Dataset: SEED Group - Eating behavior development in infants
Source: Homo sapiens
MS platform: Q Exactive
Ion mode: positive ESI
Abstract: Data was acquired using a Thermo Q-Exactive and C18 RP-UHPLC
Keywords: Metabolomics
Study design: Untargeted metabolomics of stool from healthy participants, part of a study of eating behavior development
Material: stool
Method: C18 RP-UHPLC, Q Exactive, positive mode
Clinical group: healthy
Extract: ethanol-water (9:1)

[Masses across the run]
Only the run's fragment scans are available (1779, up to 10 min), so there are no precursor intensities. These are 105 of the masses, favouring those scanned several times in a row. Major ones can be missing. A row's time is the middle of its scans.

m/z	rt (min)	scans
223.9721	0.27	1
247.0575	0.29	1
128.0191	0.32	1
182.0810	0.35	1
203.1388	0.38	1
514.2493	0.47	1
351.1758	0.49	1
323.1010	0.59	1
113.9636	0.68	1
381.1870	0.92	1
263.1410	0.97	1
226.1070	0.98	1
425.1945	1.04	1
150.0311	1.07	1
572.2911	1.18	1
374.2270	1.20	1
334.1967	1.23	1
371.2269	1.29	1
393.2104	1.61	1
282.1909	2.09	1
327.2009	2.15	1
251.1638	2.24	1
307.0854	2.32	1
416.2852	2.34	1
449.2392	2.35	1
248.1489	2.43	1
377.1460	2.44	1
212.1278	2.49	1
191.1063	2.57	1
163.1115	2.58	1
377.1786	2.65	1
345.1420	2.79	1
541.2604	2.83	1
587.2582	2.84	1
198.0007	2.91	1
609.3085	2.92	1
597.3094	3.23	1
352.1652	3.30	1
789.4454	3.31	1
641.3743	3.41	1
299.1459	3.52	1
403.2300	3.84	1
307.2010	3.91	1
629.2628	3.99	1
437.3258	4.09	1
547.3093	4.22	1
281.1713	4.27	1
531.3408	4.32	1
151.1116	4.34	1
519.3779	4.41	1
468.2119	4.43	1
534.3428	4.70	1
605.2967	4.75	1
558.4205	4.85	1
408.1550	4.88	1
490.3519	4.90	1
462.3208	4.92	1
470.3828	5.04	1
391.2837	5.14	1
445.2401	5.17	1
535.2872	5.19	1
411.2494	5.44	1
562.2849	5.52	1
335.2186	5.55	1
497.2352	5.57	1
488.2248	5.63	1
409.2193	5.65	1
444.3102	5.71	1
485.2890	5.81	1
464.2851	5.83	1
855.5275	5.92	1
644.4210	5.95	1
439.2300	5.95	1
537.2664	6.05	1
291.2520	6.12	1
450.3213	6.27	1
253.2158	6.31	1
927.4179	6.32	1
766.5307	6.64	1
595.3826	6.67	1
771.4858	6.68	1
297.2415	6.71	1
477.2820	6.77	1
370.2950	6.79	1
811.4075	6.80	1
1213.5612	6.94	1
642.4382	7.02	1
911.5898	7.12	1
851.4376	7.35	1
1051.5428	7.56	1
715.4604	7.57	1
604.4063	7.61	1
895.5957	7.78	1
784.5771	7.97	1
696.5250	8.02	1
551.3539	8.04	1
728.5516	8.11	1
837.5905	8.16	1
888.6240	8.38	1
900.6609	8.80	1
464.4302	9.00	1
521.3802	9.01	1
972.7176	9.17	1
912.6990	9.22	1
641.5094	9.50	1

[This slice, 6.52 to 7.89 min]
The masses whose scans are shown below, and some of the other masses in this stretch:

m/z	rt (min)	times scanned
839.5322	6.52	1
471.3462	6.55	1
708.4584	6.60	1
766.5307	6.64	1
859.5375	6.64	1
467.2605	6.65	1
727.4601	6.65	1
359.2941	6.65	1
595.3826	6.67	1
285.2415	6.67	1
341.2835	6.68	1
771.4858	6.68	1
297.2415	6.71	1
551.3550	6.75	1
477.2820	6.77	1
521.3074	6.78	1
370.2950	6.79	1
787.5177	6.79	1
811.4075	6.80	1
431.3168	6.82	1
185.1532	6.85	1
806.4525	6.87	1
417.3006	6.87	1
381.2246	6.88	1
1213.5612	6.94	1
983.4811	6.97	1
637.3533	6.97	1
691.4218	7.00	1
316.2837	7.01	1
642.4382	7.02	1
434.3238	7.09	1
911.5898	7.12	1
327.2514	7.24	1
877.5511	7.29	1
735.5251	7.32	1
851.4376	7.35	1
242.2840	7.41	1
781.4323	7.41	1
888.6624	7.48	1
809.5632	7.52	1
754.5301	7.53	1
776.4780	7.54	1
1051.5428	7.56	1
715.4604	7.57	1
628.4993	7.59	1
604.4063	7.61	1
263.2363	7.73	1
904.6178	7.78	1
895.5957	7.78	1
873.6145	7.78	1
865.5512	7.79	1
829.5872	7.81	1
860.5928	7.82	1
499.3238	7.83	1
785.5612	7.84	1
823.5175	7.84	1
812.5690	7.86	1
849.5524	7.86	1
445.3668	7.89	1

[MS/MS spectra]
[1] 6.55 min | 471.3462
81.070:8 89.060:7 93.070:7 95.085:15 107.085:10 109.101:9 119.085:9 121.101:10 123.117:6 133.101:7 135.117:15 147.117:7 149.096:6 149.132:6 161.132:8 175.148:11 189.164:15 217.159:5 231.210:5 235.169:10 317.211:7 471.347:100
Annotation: Putatively enoxolone (C30H46O4, [M+H]+): CC1(C(=O)O)CCC2(C)CCC3(C)C(=CC(=O)C4C5(C)CCC(O)C(C)(C)C5CCC43C)C2C1 Could also be CC1(C(=O)O)CCC2(C)CCC3(C)C(=C2C1)CC(=O)C1C2(C)CCC(O)C(C)(C)C2CCC13C. Compound class: Lipids and lipid-like molecules > Prenol lipids.
Peak assignments: m/z 81.070 C6H9+ | m/z 93.070 C7H9+ | m/z 95.085 C7H11+ | m/z 107.085 C8H11+ | m/z 109.101 C8H13+ | m/z 119.085 C9H11+ | m/z 121.101 C9H13+ | m/z 123.117 C9H15+ | m/z 135.117 C10H15+ | m/z 147.117 C11H15+ | m/z 149.096 C10H13O+ | m/z 149.132 C11H17+ | m/z 161.132 C12H17+ | m/z 175.148 C13H19+ | m/z 189.164 C14H21+ | m/z 217.159 C15H21O+ | m/z 235.169 C15H23O2+ | m/z 317.211 C20H29O3+ | m/z 471.347 C30H47O4+ precursor

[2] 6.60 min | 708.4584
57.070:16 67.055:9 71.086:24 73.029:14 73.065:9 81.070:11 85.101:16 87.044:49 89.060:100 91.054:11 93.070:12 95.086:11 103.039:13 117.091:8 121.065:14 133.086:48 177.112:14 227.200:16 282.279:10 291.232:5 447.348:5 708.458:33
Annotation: Fragments with one fitting formula: 103.039 C4H7O3+, 95.086 C7H11+, 93.070 C7H9+, 91.054 C7H7+, 89.060 C4H9O2+, 87.044 C4H7O2+, 85.101 C6H13+, 81.070 C6H9+, 73.065 C4H9O+, 73.029 C3H5O2+, 71.086 C5H11+, 67.055 C5H7+, 57.070 C4H9+. Tentative formulas, best first: C39H67NO8P+, score 0.48. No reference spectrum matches.

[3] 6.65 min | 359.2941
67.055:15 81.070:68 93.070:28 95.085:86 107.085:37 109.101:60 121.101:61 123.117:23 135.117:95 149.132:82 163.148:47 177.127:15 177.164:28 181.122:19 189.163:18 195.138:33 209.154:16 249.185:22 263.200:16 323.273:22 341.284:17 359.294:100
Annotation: Composition C24H39O2+; not identified further. Likely class: Steroids and steroid derivatives.
Peak assignments: m/z 67.055 C5H7+ | m/z 81.070 C6H9+ | m/z 93.070 C7H9+ | m/z 95.085 C7H11+ | m/z 107.085 C8H11+ | m/z 109.101 C8H13+ | m/z 121.101 C9H13+ | m/z 123.117 C9H15+ | m/z 135.117 C10H15+ | m/z 149.132 C11H17+ | m/z 163.148 C12H19+ | m/z 177.127 C12H17O+ | m/z 177.164 C13H21+ | m/z 181.122 C11H17O2+ | m/z 189.163 C14H21+ | m/z 195.138 C12H19O2+ | m/z 209.154 C13H21O2+ | m/z 249.185 C16H25O2+ | m/z 263.200 C17H27O2+ (C7H12 lost) | m/z 323.273 C24H35+ (2 H2O lost) | m/z 341.284 C24H37O+ (H2O lost) | m/z 359.294 C24H39O2+ precursor

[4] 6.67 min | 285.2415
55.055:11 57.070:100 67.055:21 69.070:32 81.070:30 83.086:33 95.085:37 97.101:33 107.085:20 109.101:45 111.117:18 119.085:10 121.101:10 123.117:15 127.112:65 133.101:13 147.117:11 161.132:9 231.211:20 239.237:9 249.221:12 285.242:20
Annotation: Level 3: related to FA 18:2;O, with -C (-12.0000 Da). Ion C17H33O3+, neutral C17H32O3. The formula is firmer than the structure.
Peak assignments: m/z 55.055 C4H7+ | m/z 57.070 C4H9+ | m/z 67.055 C5H7+ | m/z 69.070 C5H9+ | m/z 81.070 C6H9+ | m/z 83.086 C6H11+ | m/z 95.085 C7H11+ | m/z 97.101 C7H13+ | m/z 107.085 C8H11+ | m/z 109.101 C8H13+ | m/z 111.117 C8H15+ | m/z 119.085 C9H11+ | m/z 121.101 C9H13+ | m/z 123.117 C9H15+ | m/z 127.112 C8H15O+ | m/z 147.117 C11H15+ | m/z 231.211 C17H27+ (3 H2O lost) | m/z 249.221 C17H29O+ (2 H2O lost) | m/z 285.242 C17H33O3+ precursor

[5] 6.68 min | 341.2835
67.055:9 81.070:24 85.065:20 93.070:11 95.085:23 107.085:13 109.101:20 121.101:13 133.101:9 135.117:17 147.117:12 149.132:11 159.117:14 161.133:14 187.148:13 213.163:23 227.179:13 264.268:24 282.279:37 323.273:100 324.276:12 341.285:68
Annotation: Composition C24H37O+; not identified further. Likely class: Steroids and steroid derivatives.
Peak assignments: m/z 67.055 C5H7+ | m/z 81.070 C6H9+ | m/z 85.065 C5H9O+ | m/z 93.070 C7H9+ | m/z 95.085 C7H11+ | m/z 107.085 C8H11+ | m/z 109.101 C8H13+ | m/z 121.101 C9H13+ | m/z 135.117 C10H15+ | m/z 147.117 C11H15+ | m/z 149.132 C11H17+ | m/z 159.117 C12H15+ | m/z 161.133 C12H17+ | m/z 187.148 C14H19+ | m/z 213.163 C16H21+ | m/z 227.179 C17H23+ | m/z 323.273 C24H35+ (H2O lost) | m/z 341.285 C24H37O+ precursor
Candidates, with the chance of each: 4% CC(CCC=O)C1CCC2C3CCC4CC(O)CCC4(C)C3=CCC12C as [M+H-H2O]+ | 3% CC(=O)CCCC1CCC2C3CC=C4CC(O)CCC4(C)C3CCC12C as [M+H-H2O]+ | 3% Lithocholic acid, CC(CCC(=O)O)C1CCC2C3CCC4CC(O)CCC4(C)C3CCC12C as [M+H-2H2O]+ | 90% none of these

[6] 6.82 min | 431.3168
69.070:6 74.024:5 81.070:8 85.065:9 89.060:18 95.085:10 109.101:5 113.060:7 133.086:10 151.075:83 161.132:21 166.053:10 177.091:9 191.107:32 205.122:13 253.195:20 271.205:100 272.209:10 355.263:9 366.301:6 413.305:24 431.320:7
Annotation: Ion formula probably C27H43O4+. This scan alone may not settle the call.
Peak assignments: m/z 69.070 C5H9+ | m/z 81.070 C6H9+ | m/z 85.065 C5H9O+ | m/z 95.085 C7H11+ | m/z 109.101 C8H13+ | m/z 113.060 C6H9O2+ | m/z 151.075 C9H11O2+ | m/z 161.132 C12H17+ | m/z 177.091 C11H13O2+ | m/z 191.107 C12H15O2+ | m/z 205.122 C13H17O2+ | m/z 253.195 C19H25+ | m/z 271.205 C19H27O+ | m/z 355.263 C24H35O2+ (C3H8O2 lost) | m/z 413.305 C27H41O3+ (H2O lost) | m/z 431.320 C27H43O4+ precursor

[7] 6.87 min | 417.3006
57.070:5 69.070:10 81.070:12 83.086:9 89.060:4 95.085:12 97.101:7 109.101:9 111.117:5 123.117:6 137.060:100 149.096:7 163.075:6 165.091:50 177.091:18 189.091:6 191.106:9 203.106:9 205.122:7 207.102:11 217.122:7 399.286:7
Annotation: Ion formula probably C26H41O4+.
Peak assignments: m/z 57.070 C4H9+ | m/z 69.070 C5H9+ | m/z 81.070 C6H9+ | m/z 83.086 C6H11+ | m/z 95.085 C7H11+ | m/z 97.101 C7H13+ | m/z 109.101 C8H13+ | m/z 111.117 C8H15+ | m/z 123.117 C9H15+ | m/z 137.060 C8H9O2+ | m/z 149.096 C10H13O+ | m/z 163.075 C10H11O2+ | m/z 165.091 C10H13O2+ | m/z 177.091 C11H13O2+ | m/z 189.091 C12H13O2+ | m/z 191.106 C12H15O2+ | m/z 203.106 C13H15O2+ | m/z 205.122 C13H17O2+ | m/z 207.102 C12H15O3+ | m/z 217.122 C14H17O2+

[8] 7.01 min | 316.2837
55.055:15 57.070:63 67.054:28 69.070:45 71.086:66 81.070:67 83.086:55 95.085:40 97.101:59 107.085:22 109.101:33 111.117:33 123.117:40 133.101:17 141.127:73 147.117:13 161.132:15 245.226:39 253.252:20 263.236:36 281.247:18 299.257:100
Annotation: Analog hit: Neodihydroprotolichesterinic acid | CC1C(=O)OC(CCCCCCCCCC(C)(C)C)C1C(=O)O | [M+NH4]+ | delta -27.9949 | -CO. Likely C18H34O3, observed as [M+NH4]+. The link is tentative.
Peak assignments: m/z 55.055 C4H7+ | m/z 57.070 C4H9+ | m/z 67.054 C5H7+ | m/z 69.070 C5H9+ | m/z 71.086 C5H11+ | m/z 81.070 C6H9+ | m/z 83.086 C6H11+ | m/z 95.085 C7H11+ | m/z 97.101 C7H13+ | m/z 107.085 C8H11+ | m/z 109.101 C8H13+ | m/z 111.117 C8H15+ | m/z 123.117 C9H15+ | m/z 147.117 C11H15+ | m/z 161.132 C12H17+ | m/z 245.226 C18H29+ | m/z 253.252 C17H33O+ (CH5NO2 lost) | m/z 263.236 C18H31O+ (2 H2O + NH3 lost) | m/z 281.247 C18H33O2+ (H2O + NH3 lost) | m/z 299.257 C18H35O3+ (NH3 lost)

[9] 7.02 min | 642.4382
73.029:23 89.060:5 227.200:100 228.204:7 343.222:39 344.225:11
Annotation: Likely formula C31H60O12 ([M+NH4]+, ion C31H64NO12+). Likely class: Carboxylic acids and derivatives.
Peak assignments: m/z 73.029 C3H5O2+ | m/z 89.060 C4H9O2+ | m/z 227.200 C14H27O2+
Candidates for C31H60O12 [M+NH4]+, with the chance of each: 49% CCCCCCCCCCCC(=O)OCCOCCOCCOCCOCCOCCOCCOCCOCCC(=O)O | 25% CCCCCCCCCCCC(=O)OCCOCCOCCOCCOCCOCCOCCOCCOCC(=O)OC | 26% none of these

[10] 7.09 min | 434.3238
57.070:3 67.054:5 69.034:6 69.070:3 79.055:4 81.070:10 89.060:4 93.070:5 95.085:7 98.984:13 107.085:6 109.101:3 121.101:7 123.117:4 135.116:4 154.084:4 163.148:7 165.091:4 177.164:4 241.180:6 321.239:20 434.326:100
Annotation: Likely formula C24H45NO4 ([M+Na]+, ion C24H45NNaO4+). Another ion of the same compound would help confirm this.
Peak assignments: m/z 57.070 C4H9+ | m/z 67.054 C5H7+ | m/z 69.034 C4H5O+ | m/z 69.070 C5H9+ | m/z 79.055 C6H7+ | m/z 81.070 C6H9+ | m/z 93.070 C7H9+ | m/z 95.085 C7H11+ | m/z 107.085 C8H11+ | m/z 109.101 C8H13+ | m/z 121.101 C9H13+ | m/z 123.117 C9H15+ | m/z 135.116 C10H15+ | m/z 154.084 C6H13NNaO2+ | m/z 163.148 C12H19+ | m/z 165.091 C10H13O2+ | m/z 177.164 C13H21+ | m/z 241.180 C14H25O3+ | m/z 321.239 C18H34NaO3+ | m/z 434.326 C24H45NNaO4+ precursor

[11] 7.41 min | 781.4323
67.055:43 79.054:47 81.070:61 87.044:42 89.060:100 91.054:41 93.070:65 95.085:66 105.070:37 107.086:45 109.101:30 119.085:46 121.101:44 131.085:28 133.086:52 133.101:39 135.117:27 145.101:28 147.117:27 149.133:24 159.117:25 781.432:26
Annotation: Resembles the [M+H]+ spectrum of 3-Ara-28-Glc-Bayogenin (CC1(C)CCC2(C(=O)OC3OC(CO)C(O)C(O)C3O)CCC3(C)C(=CCC4C5(C)CC(O)C(OC6OCC(O)C(O)C6O)C(C)(CO)C5CCC43C)C2C1, m/z 783.4525); the precursor differs by -H2. That gives C41H64O14 ([M+H]+). The scaffold is a hypothesis.
Peak assignments: m/z 67.055 C5H7+ | m/z 79.054 C6H7+ | m/z 81.070 C6H9+ | m/z 91.054 C7H7+ | m/z 93.070 C7H9+ | m/z 95.085 C7H11+ | m/z 105.070 C8H9+ | m/z 107.086 C8H11+ | m/z 109.101 C8H13+ | m/z 119.085 C9H11+ | m/z 121.101 C9H13+ | m/z 131.085 C10H11+ | m/z 135.117 C10H15+ | m/z 145.101 C11H13+ | m/z 147.117 C11H15+ | m/z 149.133 C11H17+ | m/z 159.117 C12H15+ | m/z 781.432 C41H65O14+ precursor

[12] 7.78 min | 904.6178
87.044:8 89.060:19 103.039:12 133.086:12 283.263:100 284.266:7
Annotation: Likely formula C44H86O17 ([M+NH4]+, ion C44H90NO17+).
Peak assignments: m/z 87.044 C4H7O2+ | m/z 89.060 C4H9O2+ | m/z 103.039 C4H7O3+ | m/z 283.263 C18H35O2+
Candidates for C44H86O17 [M+NH4]+, with the chance of each: 19% CCCCCCCCCCCCCCCC(=O)OCCOCCOCCOCCOCCOCCOCCOCCOCCOCCOCCOCCOCCOCC(=O)O (in silico) | 81% none of these

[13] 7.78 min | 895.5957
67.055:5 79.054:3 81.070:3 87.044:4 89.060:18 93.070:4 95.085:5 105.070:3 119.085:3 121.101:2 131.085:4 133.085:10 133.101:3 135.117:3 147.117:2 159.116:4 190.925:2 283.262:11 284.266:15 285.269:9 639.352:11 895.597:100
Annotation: [M+Na]+ of C44H88O16; a weak lead is CCCCCCCCCCCCCCCC(=O)OCCOCCOCCOCCOCCOCCOCCOCCOCCOCCOCCOCCOCCOCCO or something close to it. Another ion of the same compound would help confirm this.
Peak assignments: m/z 67.055 C5H7+ | m/z 79.054 C6H7+ | m/z 81.070 C6H9+ | m/z 87.044 C4H7O2+ | m/z 89.060 C4H9O2+ | m/z 93.070 C7H9+ | m/z 95.085 C7H11+ | m/z 105.070 C8H9+ | m/z 119.085 C9H11+ | m/z 121.101 C9H13+ | m/z 131.085 C10H11+ | m/z 135.117 C10H15+ | m/z 147.117 C11H15+ | m/z 159.116 C12H15+ | m/z 283.262 C18H35O2+ | m/z 639.352 C28H56NaO14+ | m/z 895.597 C44H88NaO16+ precursor

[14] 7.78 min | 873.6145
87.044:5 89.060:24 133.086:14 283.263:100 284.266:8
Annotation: Elutes with scan 13, and together they fit one molecule, C44H88O16, as [M+Na]+ there and [M+H]+ here. [M+H]+ of C44H88O16; a weak lead is CCCCCCCCCCCCCCCC(=O)OCCOCCOCCOCCOCCOCCOCCOCCOCCOCCOCCOCCOCCOCCO or something close to it.
Peak assignments: m/z 87.044 C4H7O2+ | m/z 89.060 C4H9O2+ | m/z 283.263 C18H35O2+

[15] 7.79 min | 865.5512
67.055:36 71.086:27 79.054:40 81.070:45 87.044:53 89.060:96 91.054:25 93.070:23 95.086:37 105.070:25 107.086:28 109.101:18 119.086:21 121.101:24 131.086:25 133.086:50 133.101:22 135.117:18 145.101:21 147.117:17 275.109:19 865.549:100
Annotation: Likely formula C42H82O16 ([M+Na]+, ion C42H82NaO16+). Likely class: Carboxylic acids and derivatives. Another ion of the same compound would help confirm this.
Peak assignments: m/z 67.055 C5H7+ | m/z 71.086 C5H11+ | m/z 79.054 C6H7+ | m/z 81.070 C6H9+ | m/z 87.044 C4H7O2+ | m/z 89.060 C4H9O2+ | m/z 91.054 C7H7+ | m/z 93.070 C7H9+ | m/z 95.086 C7H11+ | m/z 105.070 C8H9+ | m/z 107.086 C8H11+ | m/z 109.101 C8H13+ | m/z 119.086 C9H11+ | m/z 121.101 C9H13+ | m/z 131.086 C10H11+ | m/z 135.117 C10H15+ | m/z 145.101 C11H13+ | m/z 147.117 C11H15+ | m/z 275.109 C10H20NaO7+ | m/z 865.549 C42H82NaO16+ precursor

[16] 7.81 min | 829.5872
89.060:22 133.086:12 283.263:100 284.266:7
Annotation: [M+H]+ of C42H84O15; a weak lead is CCCCCCCCCCCCCCCC(=O)OCCOCCOCCOCCOCCOCCOCCOCCOCCOCCOCCOCCOCCO or something close to it.
Peak assignments: m/z 89.060 C4H9O2+ | m/z 283.263 C18H35O2+

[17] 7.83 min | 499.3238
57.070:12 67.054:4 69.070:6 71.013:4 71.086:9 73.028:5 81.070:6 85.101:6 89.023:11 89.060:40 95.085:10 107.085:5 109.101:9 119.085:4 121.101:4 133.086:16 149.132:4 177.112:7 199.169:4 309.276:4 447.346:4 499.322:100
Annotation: Fragments with one fitting formula: 149.132 C11H17+, 121.101 C9H13+, 119.085 C9H11+, 109.101 C8H13+, 107.085 C8H11+, 95.085 C7H11+, 89.060 C4H9O2+, 89.023 C3H5O3+, 85.101 C6H13+, 81.070 C6H9+, 73.028 C3H5O2+, 71.086 C5H11+, 71.013 C3H3O2+, 69.070 C5H9+, 67.054 C5H7+, 57.070 C4H9+. Tentative formulas, best first: C27H47O8+, score 0.18; C25H48NaO8+, score 0.15. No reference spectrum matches.

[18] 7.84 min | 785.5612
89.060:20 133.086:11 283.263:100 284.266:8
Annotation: [M+H]+ of C40H80O14; probably CCCCCCCCCCCCCCCC(=O)OCCOCCOCCOCCOCCOCCOCCOCCOCCOCCOCCOCCO or a near isomer.
Peak assignments: m/z 89.060 C4H9O2+ | m/z 283.263 C18H35O2+

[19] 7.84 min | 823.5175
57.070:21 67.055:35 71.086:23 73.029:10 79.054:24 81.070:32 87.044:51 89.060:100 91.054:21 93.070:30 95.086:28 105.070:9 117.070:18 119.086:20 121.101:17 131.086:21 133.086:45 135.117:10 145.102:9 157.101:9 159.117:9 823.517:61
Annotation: Comes out with scan 18, and the two masses fit one molecule, C40H80O14, as [M+H]+ there and [M+K]+ here. [M+K]+ of C40H80O14; a weak lead is CCCCCCCCCCCCCCCC(=O)OCCOCCOCCOCCOCCOCCOCCOCCOCCOCCOCCOCCO or something close to it. Another ion of the same compound would help confirm this.
Peak assignments: m/z 57.070 C4H9+ | m/z 67.055 C5H7+ | m/z 71.086 C5H11+ | m/z 73.029 C3H5O2+ | m/z 79.054 C6H7+ | m/z 81.070 C6H9+ | m/z 87.044 C4H7O2+ | m/z 89.060 C4H9O2+ | m/z 91.054 C7H7+ | m/z 93.070 C7H9+ | m/z 95.086 C7H11+ | m/z 105.070 C8H9+ | m/z 117.070 C9H9+ | m/z 119.086 C9H11+ | m/z 121.101 C9H13+ | m/z 131.086 C10H11+ | m/z 135.117 C10H15+ | m/z 145.102 C11H13+ | m/z 157.101 C12H13+ | m/z 159.117 C12H15+ | m/z 823.517 C40H80KO14+ precursor

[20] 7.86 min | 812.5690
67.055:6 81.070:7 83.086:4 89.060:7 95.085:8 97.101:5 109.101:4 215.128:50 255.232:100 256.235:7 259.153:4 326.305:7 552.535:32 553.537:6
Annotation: Ion formula probably C41H82NO14+. This scan alone may not settle the call.
Peak assignments: m/z 67.055 C5H7+ | m/z 81.070 C6H9+ | m/z 83.086 C6H11+ | m/z 89.060 C4H9O2+ | m/z 95.085 C7H11+ | m/z 97.101 C7H13+ | m/z 109.101 C8H13+ | m/z 215.128 C11H19O4+ | m/z 255.232 C16H31O2+ | m/z 259.153 C13H23O5+ | m/z 326.305 C20H40NO2+ | m/z 552.535 C35H70NO3+

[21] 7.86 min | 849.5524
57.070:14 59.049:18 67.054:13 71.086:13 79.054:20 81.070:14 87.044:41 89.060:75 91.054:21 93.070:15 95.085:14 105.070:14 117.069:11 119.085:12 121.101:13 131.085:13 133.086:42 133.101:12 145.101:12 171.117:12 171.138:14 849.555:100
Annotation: [M+Na]+ of C42H82O15; a weak lead is CCCCCCCCCC(=O)OCCOCCOCCOCCOCCOCCOCCOCCOCCOCCOCCOCCOC(=O)CCCCCCC or something close to it. Another ion of the same compound would help confirm this.
Peak assignments: m/z 57.070 C4H9+ | m/z 59.049 C3H7O+ | m/z 67.054 C5H7+ | m/z 71.086 C5H11+ | m/z 79.054 C6H7+ | m/z 81.070 C6H9+ | m/z 87.044 C4H7O2+ | m/z 89.060 C4H9O2+ | m/z 91.054 C7H7+ | m/z 93.070 C7H9+ | m/z 95.085 C7H11+ | m/z 105.070 C8H9+ | m/z 117.069 C9H9+ | m/z 119.085 C9H11+ | m/z 121.101 C9H13+ | m/z 131.085 C10H11+ | m/z 145.101 C11H13+ | m/z 171.117 C13H15+ | m/z 171.138 C10H19O2+ | m/z 849.555 C42H82NaO15+ precursor

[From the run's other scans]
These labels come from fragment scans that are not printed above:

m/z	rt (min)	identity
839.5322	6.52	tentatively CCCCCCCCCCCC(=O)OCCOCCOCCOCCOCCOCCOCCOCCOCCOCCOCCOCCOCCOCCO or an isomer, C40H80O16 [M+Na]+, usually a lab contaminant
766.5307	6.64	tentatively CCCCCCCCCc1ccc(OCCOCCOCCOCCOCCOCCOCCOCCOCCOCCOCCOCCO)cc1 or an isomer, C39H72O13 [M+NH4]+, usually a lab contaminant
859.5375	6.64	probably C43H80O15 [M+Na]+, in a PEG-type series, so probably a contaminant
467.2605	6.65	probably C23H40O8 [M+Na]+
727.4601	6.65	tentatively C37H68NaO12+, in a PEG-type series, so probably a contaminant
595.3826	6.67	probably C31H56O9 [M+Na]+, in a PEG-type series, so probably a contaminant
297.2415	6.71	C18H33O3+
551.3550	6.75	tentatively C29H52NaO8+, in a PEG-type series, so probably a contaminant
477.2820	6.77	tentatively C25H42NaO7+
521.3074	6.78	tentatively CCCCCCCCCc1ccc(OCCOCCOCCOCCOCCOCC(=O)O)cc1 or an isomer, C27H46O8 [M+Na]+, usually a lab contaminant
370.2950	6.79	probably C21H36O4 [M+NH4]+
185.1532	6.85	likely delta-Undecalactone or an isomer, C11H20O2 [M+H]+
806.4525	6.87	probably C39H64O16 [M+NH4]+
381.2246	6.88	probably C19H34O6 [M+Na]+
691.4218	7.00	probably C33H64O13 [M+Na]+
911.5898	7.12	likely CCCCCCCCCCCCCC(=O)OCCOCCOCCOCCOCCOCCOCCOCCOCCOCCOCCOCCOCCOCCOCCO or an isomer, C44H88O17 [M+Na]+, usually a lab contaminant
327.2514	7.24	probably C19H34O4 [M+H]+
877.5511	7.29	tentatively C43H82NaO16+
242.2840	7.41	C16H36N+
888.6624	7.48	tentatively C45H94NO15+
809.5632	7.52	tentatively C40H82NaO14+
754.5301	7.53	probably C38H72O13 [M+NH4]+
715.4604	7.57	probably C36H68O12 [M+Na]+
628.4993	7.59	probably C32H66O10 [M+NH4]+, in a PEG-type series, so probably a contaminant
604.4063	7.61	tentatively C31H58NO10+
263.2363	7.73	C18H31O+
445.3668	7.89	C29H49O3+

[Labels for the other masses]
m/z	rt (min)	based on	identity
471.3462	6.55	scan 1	putatively enoxolone or an isomer, C30H46O4 [M+H]+
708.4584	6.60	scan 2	not assigned
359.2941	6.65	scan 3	C24H39O2+
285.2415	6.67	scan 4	C17H33O3+
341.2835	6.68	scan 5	C24H37O+
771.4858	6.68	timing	probably [M+Na]+ of the molecule that gives 766.5307 (C39H72O13), usually a lab contaminant
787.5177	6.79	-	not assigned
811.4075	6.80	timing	probably [M+Na]+ of the molecule that gives 806.4525 (C39H64O16)
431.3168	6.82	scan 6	tentatively C27H43O4+
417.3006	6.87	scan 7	tentatively C26H41O4+
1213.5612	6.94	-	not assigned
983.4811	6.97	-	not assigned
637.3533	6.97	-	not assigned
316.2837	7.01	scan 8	probably C18H34O3 [M+NH4]+
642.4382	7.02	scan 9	probably C31H60O12 [M+NH4]+
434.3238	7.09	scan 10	probably C24H45NO4 [M+Na]+
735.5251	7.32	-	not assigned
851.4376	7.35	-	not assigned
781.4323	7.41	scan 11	probably C41H64O14 [M+H]+
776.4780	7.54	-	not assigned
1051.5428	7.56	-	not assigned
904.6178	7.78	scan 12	probably C44H86O17 [M+NH4]+
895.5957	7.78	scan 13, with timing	probably [M+Na]+ of the molecule that gives 873.6145 (C44H88O16), usually a lab contaminant
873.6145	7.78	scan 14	tentatively CCCCCCCCCCCCCCCC(=O)OCCOCCOCCOCCOCCOCCOCCOCCOCCOCCOCCOCCOCCOCCO or an isomer, C44H88O16 [M+H]+, usually a lab contaminant
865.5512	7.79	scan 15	probably C42H82O16 [M+Na]+
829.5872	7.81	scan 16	tentatively CCCCCCCCCCCCCCCC(=O)OCCOCCOCCOCCOCCOCCOCCOCCOCCOCCOCCOCCOCCO or an isomer, C42H84O15 [M+H]+, usually a lab contaminant
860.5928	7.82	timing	probably [M+NH4]+ of the molecule that gives 865.5512 (C42H82O16)
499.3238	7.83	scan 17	not assigned
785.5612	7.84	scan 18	likely CCCCCCCCCCCCCCCC(=O)OCCOCCOCCOCCOCCOCCOCCOCCOCCOCCOCCOCCO or an isomer, C40H80O14 [M+H]+, usually a lab contaminant
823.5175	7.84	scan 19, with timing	probably [M+K]+ of the molecule that gives 785.5612 (C40H80O14), usually a lab contaminant
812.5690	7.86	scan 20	tentatively C41H82NO14+
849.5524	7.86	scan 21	tentatively CCCCCCCCCC(=O)OCCOCCOCCOCCOCCOCCOCCOCCOCCOCCOCCOCCOC(=O)CCCCCCC or an isomer, C42H82O15 [M+Na]+, usually a lab contaminant

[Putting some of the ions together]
- At 6.64 min, 2 masses probably come from one molecule, tentatively CCCCCCCCCc1ccc(OCCOCCOCCOCCOCCOCCOCCOCCOCCOCCOCCOCCO)cc1 or an isomer (C39H72O13), usually a lab contaminant: 766.5307 [M+NH4]+ and 771.4858 [M+Na]+.
- At 6.87 min, 2 masses probably come from one molecule, C39H64O16: 806.4525 [M+NH4]+ and 811.4075 [M+Na]+.
- At 7.78 min, 2 masses probably come from one molecule, tentatively CCCCCCCCCCCCCCCC(=O)OCCOCCOCCOCCOCCOCCOCCOCCOCCOCCOCCOCCOCCOCCO or an isomer (C44H88O16), usually a lab contaminant: 873.6145 [M+H]+ and 895.5957 [M+Na]+.
- At 7.79 min, 2 masses probably come from one molecule, C42H82O16: 865.5512 [M+Na]+ and 860.5928 [M+NH4]+.
- At 7.84 min, 2 masses probably come from one molecule, likely CCCCCCCCCCCCCCCC(=O)OCCOCCOCCOCCOCCOCCOCCOCCOCCOCCOCCOCCO or an isomer (C40H80O14), usually a lab contaminant: 785.5612 [M+H]+ and 823.5175 [M+K]+.